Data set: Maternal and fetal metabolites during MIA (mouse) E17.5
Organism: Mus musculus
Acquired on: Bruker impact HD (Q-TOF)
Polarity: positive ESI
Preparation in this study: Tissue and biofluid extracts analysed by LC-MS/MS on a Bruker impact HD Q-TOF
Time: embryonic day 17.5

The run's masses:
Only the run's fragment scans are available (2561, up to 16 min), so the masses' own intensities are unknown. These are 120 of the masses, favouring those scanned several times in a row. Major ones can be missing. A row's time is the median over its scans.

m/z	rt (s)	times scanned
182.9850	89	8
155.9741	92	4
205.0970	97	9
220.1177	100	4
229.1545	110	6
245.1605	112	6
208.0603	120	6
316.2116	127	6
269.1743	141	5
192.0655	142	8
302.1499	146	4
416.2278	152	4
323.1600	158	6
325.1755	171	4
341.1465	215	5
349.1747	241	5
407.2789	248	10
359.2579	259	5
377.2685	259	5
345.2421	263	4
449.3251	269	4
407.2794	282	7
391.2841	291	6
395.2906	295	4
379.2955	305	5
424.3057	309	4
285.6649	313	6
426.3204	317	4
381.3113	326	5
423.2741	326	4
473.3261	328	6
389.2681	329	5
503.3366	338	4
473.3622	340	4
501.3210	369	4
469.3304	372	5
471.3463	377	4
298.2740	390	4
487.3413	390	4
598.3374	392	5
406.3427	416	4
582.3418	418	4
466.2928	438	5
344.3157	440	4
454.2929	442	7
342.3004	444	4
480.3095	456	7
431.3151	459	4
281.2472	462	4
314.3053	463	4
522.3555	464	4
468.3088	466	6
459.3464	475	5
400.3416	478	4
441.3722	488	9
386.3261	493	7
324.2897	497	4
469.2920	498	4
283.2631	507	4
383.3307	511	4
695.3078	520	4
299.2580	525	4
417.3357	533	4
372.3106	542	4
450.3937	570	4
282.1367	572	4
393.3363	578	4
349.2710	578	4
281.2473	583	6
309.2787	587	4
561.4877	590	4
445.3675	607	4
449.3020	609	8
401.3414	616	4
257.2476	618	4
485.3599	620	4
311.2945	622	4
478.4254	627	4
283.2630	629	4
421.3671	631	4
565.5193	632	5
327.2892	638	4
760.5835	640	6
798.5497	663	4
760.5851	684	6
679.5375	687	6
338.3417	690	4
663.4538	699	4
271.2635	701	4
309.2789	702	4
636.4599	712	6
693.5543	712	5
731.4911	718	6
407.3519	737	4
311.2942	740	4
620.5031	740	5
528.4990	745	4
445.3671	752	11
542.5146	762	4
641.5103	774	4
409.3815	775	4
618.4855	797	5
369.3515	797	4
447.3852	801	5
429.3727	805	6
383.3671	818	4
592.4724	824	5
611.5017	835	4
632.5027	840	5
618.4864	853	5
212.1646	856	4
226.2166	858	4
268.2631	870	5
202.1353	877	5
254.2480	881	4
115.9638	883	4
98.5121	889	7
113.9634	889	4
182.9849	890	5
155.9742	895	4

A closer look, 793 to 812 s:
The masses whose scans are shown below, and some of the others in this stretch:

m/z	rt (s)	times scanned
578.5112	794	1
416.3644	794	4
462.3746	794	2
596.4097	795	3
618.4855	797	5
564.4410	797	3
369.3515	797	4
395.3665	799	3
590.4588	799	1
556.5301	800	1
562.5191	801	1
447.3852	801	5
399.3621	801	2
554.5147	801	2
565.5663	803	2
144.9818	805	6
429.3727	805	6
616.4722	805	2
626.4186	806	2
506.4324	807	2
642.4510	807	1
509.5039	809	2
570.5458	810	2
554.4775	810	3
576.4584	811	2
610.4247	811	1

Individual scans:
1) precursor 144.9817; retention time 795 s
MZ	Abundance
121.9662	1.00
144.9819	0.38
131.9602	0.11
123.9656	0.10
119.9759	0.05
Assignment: Likely inorganic or metal-containing ion. (p = 0.80)

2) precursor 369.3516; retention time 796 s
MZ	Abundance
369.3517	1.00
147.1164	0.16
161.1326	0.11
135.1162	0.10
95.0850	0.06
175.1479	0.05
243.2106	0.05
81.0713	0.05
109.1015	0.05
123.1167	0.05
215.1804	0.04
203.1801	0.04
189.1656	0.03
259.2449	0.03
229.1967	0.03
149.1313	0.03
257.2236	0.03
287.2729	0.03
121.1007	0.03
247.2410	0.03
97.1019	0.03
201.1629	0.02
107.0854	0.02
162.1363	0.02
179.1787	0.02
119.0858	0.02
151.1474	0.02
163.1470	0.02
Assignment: Peaks explained: 243.2106 C18H27+, 175.1479 C13H19+, 161.1326 C12H17+, 147.1164 C11H15+, 135.1162 C10H15+, 95.0850 C7H11+. The ion is C27H45+. (p = 1.00)

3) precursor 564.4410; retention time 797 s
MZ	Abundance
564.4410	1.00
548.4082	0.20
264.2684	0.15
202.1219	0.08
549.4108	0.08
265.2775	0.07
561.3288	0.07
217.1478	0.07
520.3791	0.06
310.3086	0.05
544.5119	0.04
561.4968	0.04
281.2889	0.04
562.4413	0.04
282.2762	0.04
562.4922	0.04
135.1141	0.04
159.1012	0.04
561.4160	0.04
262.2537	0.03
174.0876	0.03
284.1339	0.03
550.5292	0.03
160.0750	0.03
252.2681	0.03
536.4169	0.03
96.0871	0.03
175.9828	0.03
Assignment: Small ions: 159.1012 C8H15O3+. Ranked ion formulas (unconfirmed): C37H58NO3+, score 0.26.

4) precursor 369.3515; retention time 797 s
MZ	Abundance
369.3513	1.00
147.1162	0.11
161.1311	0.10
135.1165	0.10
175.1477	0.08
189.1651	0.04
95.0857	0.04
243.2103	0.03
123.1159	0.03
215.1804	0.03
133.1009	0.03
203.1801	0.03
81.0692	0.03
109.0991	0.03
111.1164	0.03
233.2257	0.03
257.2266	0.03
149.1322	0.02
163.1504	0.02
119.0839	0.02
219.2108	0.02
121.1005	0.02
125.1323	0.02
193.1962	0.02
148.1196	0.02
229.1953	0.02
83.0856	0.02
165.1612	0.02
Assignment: [M+H-H2O]+ of C27H46O; a weak lead is Cholesterol, CC(C)CCCC(C)C1CCC2C3CC=C4CC(O)CCC4(C)C3CCC12C or something close to it. (p = 0.60).
Possible structures for C27H46O [M+H-H2O]+ (probability): Cholesterol, CC(C)CCCC(C)C1CCC2C3CC=C4CC(O)CCC4(C)C3CCC12C (0.30); not listed (0.70)

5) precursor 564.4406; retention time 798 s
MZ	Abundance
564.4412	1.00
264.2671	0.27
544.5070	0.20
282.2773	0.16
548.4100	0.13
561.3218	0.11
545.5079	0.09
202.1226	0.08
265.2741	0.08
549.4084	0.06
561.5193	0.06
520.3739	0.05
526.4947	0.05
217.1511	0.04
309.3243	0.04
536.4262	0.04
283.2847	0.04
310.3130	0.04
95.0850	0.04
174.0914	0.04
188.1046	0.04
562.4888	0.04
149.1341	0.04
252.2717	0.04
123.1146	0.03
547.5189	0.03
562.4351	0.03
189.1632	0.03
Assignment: Tentative composition C30H63NO6P+. This spectrum alone may not be enough to confirm it.

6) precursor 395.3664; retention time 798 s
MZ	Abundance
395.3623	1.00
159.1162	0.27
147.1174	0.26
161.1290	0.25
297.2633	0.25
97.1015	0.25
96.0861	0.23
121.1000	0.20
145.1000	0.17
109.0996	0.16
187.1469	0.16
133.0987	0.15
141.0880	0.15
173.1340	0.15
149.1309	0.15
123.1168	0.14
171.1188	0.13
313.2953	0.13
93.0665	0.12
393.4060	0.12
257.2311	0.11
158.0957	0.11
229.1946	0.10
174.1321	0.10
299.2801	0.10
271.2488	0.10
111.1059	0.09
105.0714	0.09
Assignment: Small ions: 159.1162 C12H15+, 158.0957 C11H12N+, 123.1168 C9H15+, 97.1015 C7H13+.

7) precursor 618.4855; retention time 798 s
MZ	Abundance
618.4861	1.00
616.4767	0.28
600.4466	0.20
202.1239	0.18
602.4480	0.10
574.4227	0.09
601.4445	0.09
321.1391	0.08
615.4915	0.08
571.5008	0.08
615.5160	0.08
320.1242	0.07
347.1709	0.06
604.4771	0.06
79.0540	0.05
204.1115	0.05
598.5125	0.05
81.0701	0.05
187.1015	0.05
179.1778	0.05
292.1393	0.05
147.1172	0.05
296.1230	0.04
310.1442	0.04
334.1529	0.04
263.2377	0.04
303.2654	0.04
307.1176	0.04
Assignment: Small ions: 147.1172 C11H15+, 81.0701 C6H9+, 79.0540 C6H7+.

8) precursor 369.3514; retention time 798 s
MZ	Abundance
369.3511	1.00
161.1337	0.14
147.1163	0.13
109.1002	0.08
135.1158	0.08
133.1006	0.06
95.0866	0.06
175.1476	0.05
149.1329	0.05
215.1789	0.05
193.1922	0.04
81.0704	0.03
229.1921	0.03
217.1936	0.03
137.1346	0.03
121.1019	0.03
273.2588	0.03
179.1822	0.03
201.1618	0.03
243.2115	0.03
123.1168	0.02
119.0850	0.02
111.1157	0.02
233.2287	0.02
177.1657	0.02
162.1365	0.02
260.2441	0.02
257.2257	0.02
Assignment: Likely formula C27H46O ([M+H-H2O]+, ion C27H45+). A better scan would help confirm this. (p = 0.92).
Possible structures for C27H46O [M+H-H2O]+ (probability): Cholesterol, CC(C)CCCC(C)C1CCC2C3CC=C4CC(O)CCC4(C)C3CCC12C (0.16); CCCCCCC(C)C1CCC2C3CC=C4CC(O)CCC4(C)C3CCC12C (0.12); CC(C)CCCCCC1CCC2C3CC=C4CC(O)CCC4(C)C3CCC12C (0.05); CC(CCC(C)(C)C)C1CCC2C3CC=C4CC(O)CCC4(C)C3CCC12C (0.03); not listed (0.64)

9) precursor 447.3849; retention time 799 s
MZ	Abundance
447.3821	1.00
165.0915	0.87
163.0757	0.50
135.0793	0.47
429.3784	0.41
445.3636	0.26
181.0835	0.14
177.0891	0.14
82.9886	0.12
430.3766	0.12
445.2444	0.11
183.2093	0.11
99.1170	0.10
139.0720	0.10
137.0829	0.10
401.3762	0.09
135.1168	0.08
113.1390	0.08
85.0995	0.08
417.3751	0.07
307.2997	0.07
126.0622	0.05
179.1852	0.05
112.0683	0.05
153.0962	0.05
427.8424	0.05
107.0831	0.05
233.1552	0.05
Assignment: Tentative composition C29H51O3+. A better scan would help confirm this.

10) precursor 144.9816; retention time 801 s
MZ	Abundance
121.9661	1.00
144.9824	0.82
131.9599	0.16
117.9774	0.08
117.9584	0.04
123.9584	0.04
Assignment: Likely inorganic or metal-containing ion. (p = 0.80)

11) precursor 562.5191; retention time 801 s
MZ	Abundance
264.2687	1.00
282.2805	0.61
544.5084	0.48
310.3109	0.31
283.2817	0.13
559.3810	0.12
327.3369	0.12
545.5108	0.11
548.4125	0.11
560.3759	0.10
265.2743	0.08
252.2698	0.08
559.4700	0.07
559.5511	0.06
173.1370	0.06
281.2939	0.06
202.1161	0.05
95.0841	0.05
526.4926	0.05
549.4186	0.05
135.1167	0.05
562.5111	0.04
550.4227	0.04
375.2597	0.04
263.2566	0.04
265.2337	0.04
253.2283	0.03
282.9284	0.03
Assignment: Cer 18:1;O2/18:2, C36H67NO3, [M+H]+; ceramide by its class-specific fragments.

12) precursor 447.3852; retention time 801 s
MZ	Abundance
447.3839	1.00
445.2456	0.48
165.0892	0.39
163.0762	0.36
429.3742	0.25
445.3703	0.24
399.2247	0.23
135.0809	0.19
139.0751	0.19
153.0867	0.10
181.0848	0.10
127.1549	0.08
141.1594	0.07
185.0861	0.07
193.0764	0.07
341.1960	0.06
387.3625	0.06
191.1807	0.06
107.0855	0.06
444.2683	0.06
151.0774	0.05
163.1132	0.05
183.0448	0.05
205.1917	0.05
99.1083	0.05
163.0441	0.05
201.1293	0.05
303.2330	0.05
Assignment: Losses from the precursor: H2O to 429.3742. Small ions: 135.0809 C9H11O+, 107.0855 C8H11+.

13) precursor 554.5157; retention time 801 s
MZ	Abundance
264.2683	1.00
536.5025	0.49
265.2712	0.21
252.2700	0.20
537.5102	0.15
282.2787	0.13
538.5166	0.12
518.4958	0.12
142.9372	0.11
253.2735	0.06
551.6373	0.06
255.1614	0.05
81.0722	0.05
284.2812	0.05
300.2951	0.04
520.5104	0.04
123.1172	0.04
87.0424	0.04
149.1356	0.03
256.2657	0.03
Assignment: Peaks explained: 536.5025 C34H66NO3+, 282.2787 C18H36NO+, 264.2683 C18H34N+. Likely formula C34H67NO4 ([M+H]+, ion C34H68NO4+). (p = 0.95)

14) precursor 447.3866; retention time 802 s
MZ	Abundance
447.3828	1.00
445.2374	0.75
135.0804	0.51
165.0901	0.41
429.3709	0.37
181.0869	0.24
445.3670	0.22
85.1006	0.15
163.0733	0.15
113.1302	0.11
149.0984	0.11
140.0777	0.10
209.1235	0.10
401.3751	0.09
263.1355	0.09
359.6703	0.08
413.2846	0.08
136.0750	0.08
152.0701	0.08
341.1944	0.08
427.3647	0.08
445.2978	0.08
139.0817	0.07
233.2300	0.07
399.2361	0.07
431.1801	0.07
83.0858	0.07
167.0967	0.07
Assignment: Small ions: 152.0701 C8H10NO2+, 135.0804 C9H11O+, 85.1006 C6H13+, 83.0858 C6H11+.

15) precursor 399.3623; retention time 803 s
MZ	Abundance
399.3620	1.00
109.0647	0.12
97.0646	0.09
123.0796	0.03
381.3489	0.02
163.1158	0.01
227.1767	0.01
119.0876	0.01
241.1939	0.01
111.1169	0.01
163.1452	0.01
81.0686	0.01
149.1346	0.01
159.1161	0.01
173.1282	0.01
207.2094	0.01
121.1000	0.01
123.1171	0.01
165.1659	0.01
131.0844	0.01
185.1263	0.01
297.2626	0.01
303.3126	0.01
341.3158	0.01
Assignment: Fragment formulas: 109.0647 C7H9O+, 97.0646 C6H9O+. Tentatively campest-4-en-3-one, CC(C)C(C)CCC(C)C1CCC2C3CCC4=CC(=O)CCC4(C)C3CCC12C (C28H46O, [M+H]+). (p = 0.67). Class: Steroids and steroid derivatives.
Possible structures for C28H46O [M+H]+ (probability): campest-4-en-3-one, CC(C)C(C)CCC(C)C1CCC2C3CCC4=CC(=O)CCC4(C)C3CCC12C (0.67); CCC(C)CCCC(C)C1CCC2C3CCC4=CC(=O)CCC4(C)C3CCC12C (0.03); not listed (0.30)

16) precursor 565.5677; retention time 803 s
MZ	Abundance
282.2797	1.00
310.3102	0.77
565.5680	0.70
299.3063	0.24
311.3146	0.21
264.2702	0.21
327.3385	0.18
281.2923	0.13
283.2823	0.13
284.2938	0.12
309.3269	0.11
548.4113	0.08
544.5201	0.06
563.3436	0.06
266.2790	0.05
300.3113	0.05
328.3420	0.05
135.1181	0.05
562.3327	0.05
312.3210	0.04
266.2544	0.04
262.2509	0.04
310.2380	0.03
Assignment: Tentative composition C36H73N2O2+. This spectrum alone may not be enough to confirm it. (p = 0.67).
Possible structures for C36H72N2O2 [M+H]+ (probability): N-[2-(hexadecanoylamino)ethyl]octadecanamide, CCCCCCCCCCCCCCCCCC(=O)NCCNC(=O)CCCCCCCCCCCCCCC (0.10); CCCCCCCCCCCCCCCC(=O)NCCN(CC)C(=O)CCCCCCCCCCCCCCC (in silico) (0.04); not listed (0.86)

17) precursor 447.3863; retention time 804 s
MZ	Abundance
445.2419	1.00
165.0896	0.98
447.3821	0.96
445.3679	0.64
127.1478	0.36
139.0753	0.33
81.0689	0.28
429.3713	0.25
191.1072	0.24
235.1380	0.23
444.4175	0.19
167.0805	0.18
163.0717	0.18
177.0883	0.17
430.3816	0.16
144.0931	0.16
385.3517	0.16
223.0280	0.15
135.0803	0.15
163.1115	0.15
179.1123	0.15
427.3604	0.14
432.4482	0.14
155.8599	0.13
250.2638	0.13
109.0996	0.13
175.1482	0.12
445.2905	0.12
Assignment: Small ions: 163.1115 C11H15O+, 139.0753 C8H11O2+, 135.0803 C9H11O+, 127.1478 C9H19+.

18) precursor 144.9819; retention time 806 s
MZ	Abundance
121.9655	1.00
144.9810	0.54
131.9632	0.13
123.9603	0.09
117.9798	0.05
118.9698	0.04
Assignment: Likely inorganic or metal-containing ion. (p = 0.80)

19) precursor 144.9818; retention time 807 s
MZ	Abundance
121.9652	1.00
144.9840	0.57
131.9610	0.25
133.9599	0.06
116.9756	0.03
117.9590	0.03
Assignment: Likely inorganic or metal-containing ion. (p = 0.80)

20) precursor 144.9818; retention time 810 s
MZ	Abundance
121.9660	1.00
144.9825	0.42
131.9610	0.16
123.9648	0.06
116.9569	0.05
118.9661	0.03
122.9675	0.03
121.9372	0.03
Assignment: Likely inorganic or metal-containing ion. (p = 0.80)

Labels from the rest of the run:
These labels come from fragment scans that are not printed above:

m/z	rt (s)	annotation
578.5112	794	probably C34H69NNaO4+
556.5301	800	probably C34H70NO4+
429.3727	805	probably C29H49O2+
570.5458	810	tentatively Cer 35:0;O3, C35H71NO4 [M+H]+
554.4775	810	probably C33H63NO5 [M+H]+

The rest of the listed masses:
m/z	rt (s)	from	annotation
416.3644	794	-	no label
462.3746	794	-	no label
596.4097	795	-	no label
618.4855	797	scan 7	no label
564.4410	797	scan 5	tentatively C30H63NO6P+
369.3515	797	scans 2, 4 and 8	tentatively Cholesterol or an isomer, C27H46O [M+H-H2O]+
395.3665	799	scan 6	no label
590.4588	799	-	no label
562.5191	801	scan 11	Cer 18:1;O2/18:2, C36H67NO3 [M+H]+
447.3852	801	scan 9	tentatively C29H51O3+
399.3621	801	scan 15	tentatively campest-4-en-3-one, C28H46O [M+H]+
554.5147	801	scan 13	probably C34H67NO4 [M+H]+
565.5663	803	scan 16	tentatively C36H73N2O2+
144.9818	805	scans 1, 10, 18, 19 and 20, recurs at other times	probably an inorganic or metal-containing ion (perhaps background, or a peak's tail)
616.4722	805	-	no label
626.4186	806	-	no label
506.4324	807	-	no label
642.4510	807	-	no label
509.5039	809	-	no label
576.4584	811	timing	probably [M+Na]+ of the molecule that gives 554.4775 (C33H63NO5)
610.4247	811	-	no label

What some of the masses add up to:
- At 810 s, 2 masses probably come from one molecule, C33H63NO5: 554.4775 [M+H]+ and 576.4584 [M+Na]+.